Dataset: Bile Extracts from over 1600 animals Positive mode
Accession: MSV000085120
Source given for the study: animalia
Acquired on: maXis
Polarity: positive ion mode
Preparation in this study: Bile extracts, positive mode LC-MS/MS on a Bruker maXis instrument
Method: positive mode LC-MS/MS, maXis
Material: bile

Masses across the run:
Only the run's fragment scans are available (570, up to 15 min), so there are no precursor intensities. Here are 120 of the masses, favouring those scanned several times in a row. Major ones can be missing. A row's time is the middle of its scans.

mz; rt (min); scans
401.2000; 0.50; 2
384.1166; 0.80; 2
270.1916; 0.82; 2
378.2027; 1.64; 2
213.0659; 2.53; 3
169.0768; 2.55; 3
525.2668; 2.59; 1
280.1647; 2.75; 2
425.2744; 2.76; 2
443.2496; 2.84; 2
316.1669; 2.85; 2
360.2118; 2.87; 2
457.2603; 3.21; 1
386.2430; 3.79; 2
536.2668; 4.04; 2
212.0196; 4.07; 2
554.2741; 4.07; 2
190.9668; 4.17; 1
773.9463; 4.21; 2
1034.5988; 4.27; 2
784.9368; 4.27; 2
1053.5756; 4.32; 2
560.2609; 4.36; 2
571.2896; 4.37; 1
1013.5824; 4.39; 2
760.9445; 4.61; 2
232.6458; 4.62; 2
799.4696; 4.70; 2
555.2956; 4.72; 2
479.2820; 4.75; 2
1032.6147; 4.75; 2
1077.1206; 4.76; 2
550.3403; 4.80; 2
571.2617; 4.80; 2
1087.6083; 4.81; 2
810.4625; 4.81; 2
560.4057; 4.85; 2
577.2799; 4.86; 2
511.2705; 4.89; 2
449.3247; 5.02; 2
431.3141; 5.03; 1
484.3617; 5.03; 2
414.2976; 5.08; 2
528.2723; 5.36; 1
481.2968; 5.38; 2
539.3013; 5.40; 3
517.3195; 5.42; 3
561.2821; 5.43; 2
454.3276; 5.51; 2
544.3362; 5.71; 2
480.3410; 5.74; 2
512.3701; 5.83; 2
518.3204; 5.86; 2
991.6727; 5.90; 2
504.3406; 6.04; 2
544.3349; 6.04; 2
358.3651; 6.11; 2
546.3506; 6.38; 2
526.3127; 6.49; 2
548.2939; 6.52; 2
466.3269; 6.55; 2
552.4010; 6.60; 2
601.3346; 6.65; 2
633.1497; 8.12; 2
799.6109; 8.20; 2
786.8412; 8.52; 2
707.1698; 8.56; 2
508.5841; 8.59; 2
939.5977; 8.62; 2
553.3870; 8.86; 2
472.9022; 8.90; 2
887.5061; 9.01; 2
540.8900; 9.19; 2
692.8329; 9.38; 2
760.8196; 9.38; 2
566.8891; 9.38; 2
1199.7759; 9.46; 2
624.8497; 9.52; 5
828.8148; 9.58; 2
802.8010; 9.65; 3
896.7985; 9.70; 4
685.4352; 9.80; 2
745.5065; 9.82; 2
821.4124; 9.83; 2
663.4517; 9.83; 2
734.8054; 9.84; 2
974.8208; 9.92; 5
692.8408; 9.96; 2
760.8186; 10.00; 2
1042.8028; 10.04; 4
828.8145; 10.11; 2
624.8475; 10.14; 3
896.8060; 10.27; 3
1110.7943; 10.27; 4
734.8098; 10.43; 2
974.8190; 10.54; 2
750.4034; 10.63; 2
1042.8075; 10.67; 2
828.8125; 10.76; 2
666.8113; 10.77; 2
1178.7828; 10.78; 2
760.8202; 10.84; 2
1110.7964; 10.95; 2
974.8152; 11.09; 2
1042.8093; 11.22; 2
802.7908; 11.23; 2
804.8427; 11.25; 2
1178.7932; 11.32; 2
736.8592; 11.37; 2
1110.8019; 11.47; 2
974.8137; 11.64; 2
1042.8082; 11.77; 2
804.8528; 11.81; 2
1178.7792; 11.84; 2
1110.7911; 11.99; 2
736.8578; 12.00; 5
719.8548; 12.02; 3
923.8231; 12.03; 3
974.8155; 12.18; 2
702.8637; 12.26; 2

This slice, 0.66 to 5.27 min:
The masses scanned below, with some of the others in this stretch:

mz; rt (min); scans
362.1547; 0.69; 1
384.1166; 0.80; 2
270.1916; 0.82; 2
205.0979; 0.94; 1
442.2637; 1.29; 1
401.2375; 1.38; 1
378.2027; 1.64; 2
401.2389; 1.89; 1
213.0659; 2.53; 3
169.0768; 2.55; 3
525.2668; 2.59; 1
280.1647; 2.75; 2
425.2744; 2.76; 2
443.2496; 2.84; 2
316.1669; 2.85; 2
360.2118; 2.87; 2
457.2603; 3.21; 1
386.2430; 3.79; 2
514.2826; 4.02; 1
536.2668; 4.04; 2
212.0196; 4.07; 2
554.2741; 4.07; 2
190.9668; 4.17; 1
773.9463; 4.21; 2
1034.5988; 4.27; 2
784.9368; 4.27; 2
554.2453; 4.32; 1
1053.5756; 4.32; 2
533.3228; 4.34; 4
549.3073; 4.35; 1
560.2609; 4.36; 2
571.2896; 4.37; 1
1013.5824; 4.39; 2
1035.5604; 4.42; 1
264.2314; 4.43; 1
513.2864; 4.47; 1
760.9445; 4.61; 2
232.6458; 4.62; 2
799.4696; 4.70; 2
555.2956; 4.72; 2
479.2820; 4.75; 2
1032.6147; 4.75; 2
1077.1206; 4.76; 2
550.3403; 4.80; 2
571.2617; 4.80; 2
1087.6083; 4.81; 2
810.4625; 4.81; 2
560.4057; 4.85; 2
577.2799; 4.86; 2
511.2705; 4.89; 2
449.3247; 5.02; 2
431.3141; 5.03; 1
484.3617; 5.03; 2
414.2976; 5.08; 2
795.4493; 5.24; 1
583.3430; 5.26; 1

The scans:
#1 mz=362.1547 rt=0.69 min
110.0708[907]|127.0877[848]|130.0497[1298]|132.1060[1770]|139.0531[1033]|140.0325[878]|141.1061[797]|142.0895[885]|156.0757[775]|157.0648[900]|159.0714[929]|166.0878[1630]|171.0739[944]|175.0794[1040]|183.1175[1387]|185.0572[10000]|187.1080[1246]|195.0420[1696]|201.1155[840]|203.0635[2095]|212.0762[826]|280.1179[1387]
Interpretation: By mass alone: 130.0497 C5H8NO3+, 127.0877 C6H11N2O+.

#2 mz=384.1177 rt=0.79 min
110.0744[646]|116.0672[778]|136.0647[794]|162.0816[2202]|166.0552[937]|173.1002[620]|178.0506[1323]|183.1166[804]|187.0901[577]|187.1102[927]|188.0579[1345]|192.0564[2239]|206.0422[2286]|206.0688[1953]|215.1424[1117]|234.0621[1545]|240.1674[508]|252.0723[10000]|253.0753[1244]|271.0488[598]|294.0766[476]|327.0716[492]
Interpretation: Likely S-N6-succinyladenosine, O=C(O)CC(Nc1ncnc2c1ncn2C1OC(CO)C(O)C1O)C(=O)O (C14H17N5O8, [M+H]+). This scan alone may not settle the call.
Possible structures for C14H17N5O8 [M+H]+ (probability): S-N6-succinyladenosine, O=C(O)CC(Nc1ncnc2c1ncn2C1OC(CO)C(O)C1O)C(=O)O (74%) | something else (26%)
Assigned peaks: 178.0506 C9H8NO3+ | 252.0723 C9H10N5O4+ (piece *n1cnc2c(NC(CC(=O)O)C(=O)O)ncnc21)

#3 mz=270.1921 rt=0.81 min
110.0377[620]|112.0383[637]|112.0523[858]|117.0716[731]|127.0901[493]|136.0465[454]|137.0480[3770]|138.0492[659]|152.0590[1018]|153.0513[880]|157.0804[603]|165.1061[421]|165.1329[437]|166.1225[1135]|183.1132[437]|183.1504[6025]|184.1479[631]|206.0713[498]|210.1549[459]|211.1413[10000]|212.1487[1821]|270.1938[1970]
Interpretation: Best ion formula, uncertain: C12H24N5O2+.
Possible structures for C12H23N5O2 [M+H]+ (probability): cyclo(L-Leu-Arg), CC(C)CC1NC(=O)C(CCCNC(=N)N)NC1=O (34%) | something else (66%)
Assigned peaks: 112.0383 C5H6NO2+ | 166.1225 C10H16NO+ | 183.1132 C9H15N2O2+ (loss of C3H9N3) | 183.1504 C10H19N2O+ (loss of C2H5N3O) | 270.1938 C12H24N5O2+ precursor

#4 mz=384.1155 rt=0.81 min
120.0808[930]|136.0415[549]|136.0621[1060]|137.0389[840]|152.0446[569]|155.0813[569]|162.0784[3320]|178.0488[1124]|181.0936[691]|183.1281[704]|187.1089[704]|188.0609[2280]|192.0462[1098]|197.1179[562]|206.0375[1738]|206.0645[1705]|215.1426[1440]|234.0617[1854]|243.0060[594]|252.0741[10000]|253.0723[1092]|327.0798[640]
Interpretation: [M+H]+ of C14H17N5O8; best candidate, uncertain: S-N6-succinyladenosine, O=C(O)CC(Nc1ncnc2c1ncn2C1OC(CO)C(O)C1O)C(=O)O.
Possible structures for C14H17N5O8 [M+H]+ (probability): S-N6-succinyladenosine, O=C(O)CC(Nc1ncnc2c1ncn2C1OC(CO)C(O)C1O)C(=O)O (65%) | something else (35%)
Assigned peaks: 120.0808 C8H10N+ | 136.0621 C5H6N5+ | 152.0446 C6H6N3O2+ | 155.0813 C7H11N2O2+ | 162.0784 C7H8N5+ | 181.0936 C4H13N4O4+ | 187.1089 C8H15N2O3+ | 197.1179 C11H17O3+ | 327.0798 C13H15N2O8+ (loss of CH3N3)

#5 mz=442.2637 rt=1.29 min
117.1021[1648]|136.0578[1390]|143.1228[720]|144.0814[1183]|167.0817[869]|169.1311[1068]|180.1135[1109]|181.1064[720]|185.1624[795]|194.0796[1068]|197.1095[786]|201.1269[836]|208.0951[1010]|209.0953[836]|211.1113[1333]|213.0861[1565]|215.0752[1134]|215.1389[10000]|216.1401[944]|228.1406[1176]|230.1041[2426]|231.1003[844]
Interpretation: By mass alone: 144.0814 C10H10N+, 117.1021 C5H13N2O+.

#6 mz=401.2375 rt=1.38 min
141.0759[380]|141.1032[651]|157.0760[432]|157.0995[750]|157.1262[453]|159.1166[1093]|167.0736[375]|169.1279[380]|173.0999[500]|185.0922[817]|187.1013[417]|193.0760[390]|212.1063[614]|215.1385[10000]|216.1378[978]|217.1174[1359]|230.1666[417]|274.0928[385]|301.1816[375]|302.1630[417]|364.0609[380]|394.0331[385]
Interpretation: Best ion formula, uncertain: C18H33N4O6+.
Assigned peaks: 141.1032 C7H13N2O+ | 157.0760 C10H9N2+ | 159.1166 C12H15+ | 185.0922 C8H13N2O3+ | 212.1063 C14H14NO+ | 215.1385 C10H19N2O3+ | 216.1378 C14H18NO+ | 217.1174 C9H17N2O4+

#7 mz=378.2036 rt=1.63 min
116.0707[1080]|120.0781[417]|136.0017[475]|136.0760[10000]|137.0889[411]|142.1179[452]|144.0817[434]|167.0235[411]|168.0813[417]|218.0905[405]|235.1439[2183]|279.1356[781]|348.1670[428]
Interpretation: [M+H]+ of C19H27N3O5; probably Tyr-Val-Pro, CC(C)C(NC(=O)C(N)Cc1ccc(O)cc1)C(=O)N1CCCC1C(=O)O or a near isomer.
Assigned peaks: 116.0707 C5H10NO2+ | 136.0760 C8H10NO+ | 144.0817 C10H10N+ | 168.0813 C12H10N+ | 235.1439 C13H19N2O2+ | 279.1356 C14H19N2O4+ (loss of C5H9NO)

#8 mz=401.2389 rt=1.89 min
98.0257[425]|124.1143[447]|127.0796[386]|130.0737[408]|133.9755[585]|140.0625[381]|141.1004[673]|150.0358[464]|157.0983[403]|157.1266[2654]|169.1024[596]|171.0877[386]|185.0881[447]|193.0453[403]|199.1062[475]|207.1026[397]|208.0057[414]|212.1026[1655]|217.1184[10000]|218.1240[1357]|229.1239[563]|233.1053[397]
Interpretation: Best ion formula, uncertain: C18H33N4O6+.
Assigned peaks: 157.0983 C7H13N2O2+ | 169.1024 C13H13+ | 193.0453 C5H9N2O6+ | 199.1062 C9H15N2O3+ | 212.1026 C9H14N3O3+ | 217.1184 C9H17N2O4+ | 229.1239 C15H17O2+

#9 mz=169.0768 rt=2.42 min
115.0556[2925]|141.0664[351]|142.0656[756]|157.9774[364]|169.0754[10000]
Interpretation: The ion is C11H9N2+. This scan alone may not settle the call.

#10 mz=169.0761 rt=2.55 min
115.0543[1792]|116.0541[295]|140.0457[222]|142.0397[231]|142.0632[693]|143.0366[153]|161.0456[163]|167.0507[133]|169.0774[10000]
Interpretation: Likely formula C11H8N2 ([M+H]+, ion C11H9N2+). This scan alone may not settle the call.
Possible structures for C11H8N2 [M+H]+ (probability): Norharman, c1ccc2c(c1)[nH]c1cnccc12 (16%) | 5-Carboline, c1ccc2c(c1)[nH]c1ccncc12 (6%) | Carboline, c1ccc2c(c1)[nH]c1ncccc12 (3%) | something else (75%)
Assigned peaks: 115.0543 C9H7+ (loss of C2H2N2) | 169.0774 C11H9N2+ precursor

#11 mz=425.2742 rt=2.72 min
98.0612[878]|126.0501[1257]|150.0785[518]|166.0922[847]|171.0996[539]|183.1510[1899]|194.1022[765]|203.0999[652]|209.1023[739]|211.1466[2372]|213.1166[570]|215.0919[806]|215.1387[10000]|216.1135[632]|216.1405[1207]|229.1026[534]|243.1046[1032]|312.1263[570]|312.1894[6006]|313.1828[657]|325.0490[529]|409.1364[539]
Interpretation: Likely formula C21H36N4O5 ([M+H]+, ion C21H37N4O5+). This scan alone may not settle the call.
Possible structures for C21H36N4O5 [M+H]+ (probability): CCC(C)C(N)C(=O)N1CCCC1C(=O)N1CCCC1C(=O)NC(C(=O)O)C(C)C (in silico) (11%) | CC(C)CC(N)C(=O)N1CCCC1C(=O)N1CCCC1C(=O)NC(C(=O)O)C(C)C (in silico) (7%) | something else (82%)
Assigned peaks: 98.0612 C5H8NO+ | 194.1022 C7H16NO5+ | 209.1023 C9H13N4O2+ | 211.1466 C16H19+ | 215.1387 C10H19N2O3+ | 216.1135 C12H14N3O+ | 229.1026 C18H13+ | 312.1894 C15H26N3O4+

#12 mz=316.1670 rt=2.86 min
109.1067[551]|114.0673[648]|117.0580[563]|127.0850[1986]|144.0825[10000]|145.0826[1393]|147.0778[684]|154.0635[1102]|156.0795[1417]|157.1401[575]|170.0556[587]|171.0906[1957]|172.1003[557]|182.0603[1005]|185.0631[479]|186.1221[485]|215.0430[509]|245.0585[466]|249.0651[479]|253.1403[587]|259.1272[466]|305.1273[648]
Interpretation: Best ion formula, uncertain: C17H22N3O3+. This scan alone may not settle the call. Much of the strong signal is not assigned to this ion.

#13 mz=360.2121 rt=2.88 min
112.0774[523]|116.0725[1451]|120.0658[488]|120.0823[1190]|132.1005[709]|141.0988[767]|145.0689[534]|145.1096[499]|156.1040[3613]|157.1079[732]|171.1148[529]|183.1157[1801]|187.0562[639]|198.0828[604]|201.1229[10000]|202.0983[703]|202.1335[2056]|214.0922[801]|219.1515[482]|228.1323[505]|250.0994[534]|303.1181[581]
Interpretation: Likely formula C16H29N3O6 ([M+H]+, ion C16H30N3O6+). Likely class: Polypeptides. This scan alone may not settle the call.
Possible structures for C16H29N3O6 [M+H]+ (probability): Asp-Ile-Ile, CCC(C)C(NC(=O)C(NC(=O)C(N)CC(=O)O)C(C)CC)C(=O)O (10%) | Asp-Leu-Ile, CCC(C)C(NC(=O)C(CC(C)C)NC(=O)C(N)CC(=O)O)C(=O)O (7%) | Asp-Leu-Leu, CC(C)CC(NC(=O)C(CC(C)C)NC(=O)C(N)CC(=O)O)C(=O)O (7%) | Asp-Ile-Leu, CCC(C)C(NC(=O)C(N)CC(=O)O)C(=O)NC(CC(C)C)C(=O)O (7%) | something else (69%)
Assigned peaks: 120.0658 C4H10NO3+ | 132.1005 C6H14NO2+ | 183.1157 C14H15+ | 201.1229 C9H17N2O3+ | 228.1323 C10H18N3O3+

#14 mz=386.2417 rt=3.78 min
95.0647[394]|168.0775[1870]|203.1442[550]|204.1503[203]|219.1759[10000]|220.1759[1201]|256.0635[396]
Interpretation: Likely formula C22H31N3O3 ([M+H]+, ion C22H32N3O3+).
Possible structures for C22H31N3O3 [M+H]+ (probability): CC(C)(C)c1cc(CN2Cc3[nH]cnc3CC2C(=O)O)cc(C(C)(C)C)c1O (in silico) (17%) | something else (83%)
Assigned peaks: 168.0775 C7H10N3O2+ | 203.1442 C14H19O+ | 219.1759 C15H23O+

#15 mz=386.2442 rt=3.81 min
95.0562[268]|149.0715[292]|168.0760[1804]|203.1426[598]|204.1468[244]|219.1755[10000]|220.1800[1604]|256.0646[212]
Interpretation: Likely formula C22H31N3O3 ([M+H]+, ion C22H32N3O3+).
Possible structures for C22H31N3O3 [M+H]+ (probability): CC(C)(C)c1cc(CN2Cc3[nH]cnc3CC2C(=O)O)cc(C(C)(C)C)c1O (in silico) (17%) | something else (83%)
Assigned peaks: 168.0760 C7H10N3O2+ | 203.1426 C14H19O+ | 219.1755 C15H23O+

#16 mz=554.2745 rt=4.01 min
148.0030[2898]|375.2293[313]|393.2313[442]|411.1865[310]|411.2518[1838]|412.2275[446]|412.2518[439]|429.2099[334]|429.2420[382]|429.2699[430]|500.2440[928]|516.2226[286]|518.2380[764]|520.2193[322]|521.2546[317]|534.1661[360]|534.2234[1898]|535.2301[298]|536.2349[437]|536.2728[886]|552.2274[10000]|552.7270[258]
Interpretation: The ion is C26H45NNaO8S+. This scan alone may not settle the call. Much of the strong signal is not assigned to this ion.

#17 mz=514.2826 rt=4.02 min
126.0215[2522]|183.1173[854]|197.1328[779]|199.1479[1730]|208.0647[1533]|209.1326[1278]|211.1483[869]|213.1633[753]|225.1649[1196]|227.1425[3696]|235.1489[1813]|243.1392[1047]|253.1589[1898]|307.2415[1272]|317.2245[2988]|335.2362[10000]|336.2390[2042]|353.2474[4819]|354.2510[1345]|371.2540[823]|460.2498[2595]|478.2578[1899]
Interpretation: Likely 7-oxo-taurodeoxycholate, CC(CCC(=O)NCCS(=O)(=O)O)C1CCC2C3C(=O)CC4CC(O)CCC4(C)C3CC(O)C12C (C26H43NO7S, [M+H]+).
Possible structures for C26H43NO7S [M+H]+ (probability): 7-oxo-taurodeoxycholate, CC(CCC(=O)NCCS(=O)(=O)O)C1CCC2C3C(=O)CC4CC(O)CCC4(C)C3CC(O)C12C (70%) | something else (30%)
Assigned peaks: 126.0215 C2H8NO3S+ | 183.1173 C14H15+ | 197.1328 C15H17+ | 199.1479 C15H19+ | 208.0647 C7H14NO4S+ (piece *C(C)CCC(=O)NCCS(=O)(=O)O) | 209.1326 C16H17+ | 211.1483 C16H19+ | 213.1633 C16H21+ | 225.1649 C17H21+ | 227.1425 C16H19O+ | 235.1489 C18H19+ | 253.1589 C18H21O+ | 307.2415 C23H31+ | 317.2245 C24H29+ | 335.2362 C24H31O+ | 353.2474 C24H33O2+ | 460.2498 C26H38NO4S+ (loss of 3 H2O)

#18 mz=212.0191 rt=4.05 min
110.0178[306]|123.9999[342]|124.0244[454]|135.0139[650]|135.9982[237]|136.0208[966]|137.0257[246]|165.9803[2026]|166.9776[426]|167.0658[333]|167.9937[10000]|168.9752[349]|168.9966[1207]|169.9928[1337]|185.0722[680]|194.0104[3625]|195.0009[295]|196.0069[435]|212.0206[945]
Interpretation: Likely 2-(1,3-benzothiazol-2-ylsulfanyl)ethanol, OCCSc1nc2ccccc2s1 (C9H9NOS2, [M+H]+).
Possible structures for C9H9NOS2 [M+H]+ (probability): 2-(1,3-benzothiazol-2-ylsulfanyl)ethanol, OCCSc1nc2ccccc2s1 (71%) | 1-(1,3-benzothiazol-2-ylsulfanyl)ethanol, CC(O)Sc1nc2ccccc2s1 (3%) | 2-(2,1-benzothiazol-3-ylsulfanyl)ethanol, OCCSc1snc2ccccc12 (3%) | something else (23%)
Assigned peaks: 136.0208 C7H6NS+ (piece *c1nc2ccccc2s1) | 167.9937 C7H6NS2+ (loss of C2H4O) | 194.0104 C9H8NS2+ (loss of H2O) | 212.0206 C9H10NOS2+ precursor

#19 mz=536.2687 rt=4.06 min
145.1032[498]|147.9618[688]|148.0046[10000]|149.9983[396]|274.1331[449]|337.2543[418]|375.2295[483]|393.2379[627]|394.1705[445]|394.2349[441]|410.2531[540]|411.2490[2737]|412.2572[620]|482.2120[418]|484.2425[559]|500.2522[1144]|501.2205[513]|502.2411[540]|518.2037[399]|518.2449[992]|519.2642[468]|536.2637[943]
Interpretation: Elutes with scan 17, and the two masses fit one molecule, C26H43NO7S, as [M+H]+ there and [M+Na]+ here. That would make the ion C26H43NNaO7S+.
Assigned peaks: 145.1032 C8H17S+ | 148.0046 C2H7NNaO3S+ | 394.1705 C20H28NO5S+ | 411.2490 C24H36NaO4+ | 536.2637 C26H43NNaO7S+ precursor

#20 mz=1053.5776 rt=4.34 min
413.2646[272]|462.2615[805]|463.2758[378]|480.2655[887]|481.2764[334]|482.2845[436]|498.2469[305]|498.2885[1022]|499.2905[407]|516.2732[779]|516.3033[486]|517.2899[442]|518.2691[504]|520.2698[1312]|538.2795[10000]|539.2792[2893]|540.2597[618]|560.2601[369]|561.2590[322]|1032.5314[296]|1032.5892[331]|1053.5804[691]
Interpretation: The ion is C52H90N2NaO14S2+. Much of the strong signal is not assigned to this ion.

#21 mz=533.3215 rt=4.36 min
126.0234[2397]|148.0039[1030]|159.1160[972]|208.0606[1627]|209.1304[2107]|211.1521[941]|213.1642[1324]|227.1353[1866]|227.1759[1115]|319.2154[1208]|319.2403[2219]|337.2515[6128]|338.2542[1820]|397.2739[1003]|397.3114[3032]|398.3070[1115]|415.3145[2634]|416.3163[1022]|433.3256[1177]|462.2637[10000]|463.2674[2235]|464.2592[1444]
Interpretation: [M+NH4]+ of C26H45NO7S; probably Taurocholic acid, CC(CCC(=O)NCCS(=O)(=O)O)C1CCC2C3C(O)CC4CC(O)CCC4(C)C3CC(O)C12C or a near isomer. Likely class: Steroids and steroid derivatives.
Assigned peaks: 159.1160 C12H15+ | 208.0606 C10H10NO4+ | 209.1304 C8H21N2O2S+ | 211.1521 C13H23S+ | 213.1642 C16H21+ | 227.1759 C12H23N2O2+ | 397.3114 C24H45O2S+ | 398.3070 C23H44NO2S+ | 415.3145 C22H43N2O5+ | 433.3256 C22H45N2O6+ (loss of C4H4OS)

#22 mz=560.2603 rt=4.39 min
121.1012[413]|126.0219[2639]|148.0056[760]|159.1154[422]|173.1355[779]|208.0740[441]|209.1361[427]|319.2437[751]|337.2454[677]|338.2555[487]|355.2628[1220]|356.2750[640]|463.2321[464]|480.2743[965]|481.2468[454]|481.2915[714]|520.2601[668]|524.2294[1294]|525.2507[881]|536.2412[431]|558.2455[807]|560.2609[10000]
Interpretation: Comes out with scan 21, and the two masses fit one molecule, C26H45NO7S, as [M+NH4]+ there and [M+2Na-H]+ here. Without that clue: By mass alone: 121.1012 C9H13+.

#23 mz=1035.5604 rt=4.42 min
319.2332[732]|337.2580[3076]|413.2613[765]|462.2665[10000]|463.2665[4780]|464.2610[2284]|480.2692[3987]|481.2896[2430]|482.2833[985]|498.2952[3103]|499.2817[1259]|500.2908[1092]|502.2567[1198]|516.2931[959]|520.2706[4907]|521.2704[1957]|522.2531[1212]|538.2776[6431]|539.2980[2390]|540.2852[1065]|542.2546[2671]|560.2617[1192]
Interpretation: Best ion formula, uncertain: C52H88N2NaO13S2+. Another ion of the same compound would help confirm this.

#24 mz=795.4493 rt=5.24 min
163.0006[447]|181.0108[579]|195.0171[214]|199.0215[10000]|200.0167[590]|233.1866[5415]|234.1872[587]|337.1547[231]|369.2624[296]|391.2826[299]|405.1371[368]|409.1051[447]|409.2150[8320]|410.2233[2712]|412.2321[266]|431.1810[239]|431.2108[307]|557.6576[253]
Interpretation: Best ion formula, uncertain: C40H68NaO14+.
Assigned peaks: 163.0006 C6H4NaO4+ | 181.0108 C6H6NaO5+ | 199.0215 C6H8NaO6+ | 233.1866 C14H26NaO+

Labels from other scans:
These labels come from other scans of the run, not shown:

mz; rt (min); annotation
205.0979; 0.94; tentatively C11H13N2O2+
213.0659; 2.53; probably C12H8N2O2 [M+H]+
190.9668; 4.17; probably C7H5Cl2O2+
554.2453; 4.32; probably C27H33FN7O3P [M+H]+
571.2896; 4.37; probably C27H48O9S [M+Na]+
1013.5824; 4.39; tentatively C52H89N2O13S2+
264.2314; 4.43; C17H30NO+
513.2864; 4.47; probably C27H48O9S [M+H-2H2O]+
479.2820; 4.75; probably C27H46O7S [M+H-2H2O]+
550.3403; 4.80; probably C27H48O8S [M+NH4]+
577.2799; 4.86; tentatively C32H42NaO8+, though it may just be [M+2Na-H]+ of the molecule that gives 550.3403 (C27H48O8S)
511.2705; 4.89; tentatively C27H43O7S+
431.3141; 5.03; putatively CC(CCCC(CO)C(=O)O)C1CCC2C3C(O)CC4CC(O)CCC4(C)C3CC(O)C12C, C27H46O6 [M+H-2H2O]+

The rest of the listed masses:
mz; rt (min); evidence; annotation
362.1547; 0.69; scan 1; no label
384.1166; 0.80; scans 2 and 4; likely S-N6-succinyladenosine, C14H17N5O8 [M+H]+
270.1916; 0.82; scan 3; tentatively C12H24N5O2+
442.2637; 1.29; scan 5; no label
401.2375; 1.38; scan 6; tentatively C18H33N4O6+
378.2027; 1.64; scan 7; likely Tyr-Val-Pro or an isomer, C19H27N3O5 [M+H]+
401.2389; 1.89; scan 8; tentatively C18H33N4O6+
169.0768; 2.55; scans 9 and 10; probably C11H8N2 [M+H]+
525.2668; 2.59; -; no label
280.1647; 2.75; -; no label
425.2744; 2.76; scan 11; probably C21H36N4O5 [M+H]+
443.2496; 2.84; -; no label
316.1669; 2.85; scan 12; tentatively C17H22N3O3+ (the spectrum may be mixed)
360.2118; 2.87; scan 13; probably C16H29N3O6 [M+H]+
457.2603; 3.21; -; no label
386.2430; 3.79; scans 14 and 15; probably C22H31N3O3 [M+H]+
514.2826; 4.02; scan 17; likely 7-oxo-taurodeoxycholate, C26H43NO7S [M+H]+
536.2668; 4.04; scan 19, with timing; probably [M+Na]+ of the molecule that gives 514.2826 (likely 7-oxo-taurodeoxycholate)
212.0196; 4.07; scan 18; likely 2-(1,3-benzothiazol-2-ylsulfanyl)ethanol, C9H9NOS2 [M+H]+, usually a lab contaminant
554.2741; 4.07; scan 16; probably C26H45NNaO8S+ (the spectrum may be mixed)
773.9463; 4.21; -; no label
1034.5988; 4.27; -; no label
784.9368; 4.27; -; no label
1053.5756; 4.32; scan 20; probably C52H90N2NaO14S2+ (the spectrum may be mixed)
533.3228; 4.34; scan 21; likely Taurocholic acid or an isomer, C26H45NO7S [M+NH4]+
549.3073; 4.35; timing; probably [M+H]+ of the molecule that gives 571.2896 (C27H48O9S)
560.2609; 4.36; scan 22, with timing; probably [M+2Na-H]+ of the molecule that gives 533.3228 (likely Taurocholic acid or an isomer)
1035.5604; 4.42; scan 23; tentatively C52H88N2NaO13S2+
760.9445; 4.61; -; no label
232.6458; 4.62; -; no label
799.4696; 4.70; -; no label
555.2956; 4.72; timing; probably [M+Na]+ of the molecule that gives 550.3403 (C27H48O8S)
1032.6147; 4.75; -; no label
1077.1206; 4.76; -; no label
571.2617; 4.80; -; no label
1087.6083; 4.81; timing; probably [2M+Na]+ of the molecule that gives 550.3403 (C27H48O8S)
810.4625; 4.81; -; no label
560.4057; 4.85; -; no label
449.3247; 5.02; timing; probably [M+H-H2O]+ of the molecule that gives 431.3141 (C27H46O6)
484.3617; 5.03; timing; probably [M+NH4]+ of the molecule that gives 431.3141 (C27H46O6)
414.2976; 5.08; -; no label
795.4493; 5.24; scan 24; tentatively C40H68NaO14+
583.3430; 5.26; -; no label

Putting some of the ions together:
- At 4.02 min, 2 masses probably come from one molecule, likely 7-oxo-taurodeoxycholate (C26H43NO7S): 514.2826 [M+H]+ and 536.2668 [M+Na]+.
- At 4.34 min, 2 masses probably come from one molecule, likely Taurocholic acid or an isomer (C26H45NO7S): 533.3228 [M+NH4]+ and 560.2609 [M+2Na-H]+.
- At 4.37 min, 2 masses probably come from one molecule, C27H48O9S: 571.2896 [M+Na]+ and 549.3073 [M+H]+.
- At 4.80 min, 3 masses probably come from one molecule, C27H48O8S: 550.3403 [M+NH4]+, 555.2956 [M+Na]+ and 1087.6083 [2M+Na]+.
- At 5.03 min, 3 masses probably come from one molecule, putatively CC(CCCC(CO)C(=O)O)C1CCC2C3C(O)CC4CC(O)CCC4(C)C3CC(O)C12C (C27H46O6): 431.3141 [M+H-2H2O]+, 484.3617 [M+NH4]+ and 449.3247 [M+H-H2O]+.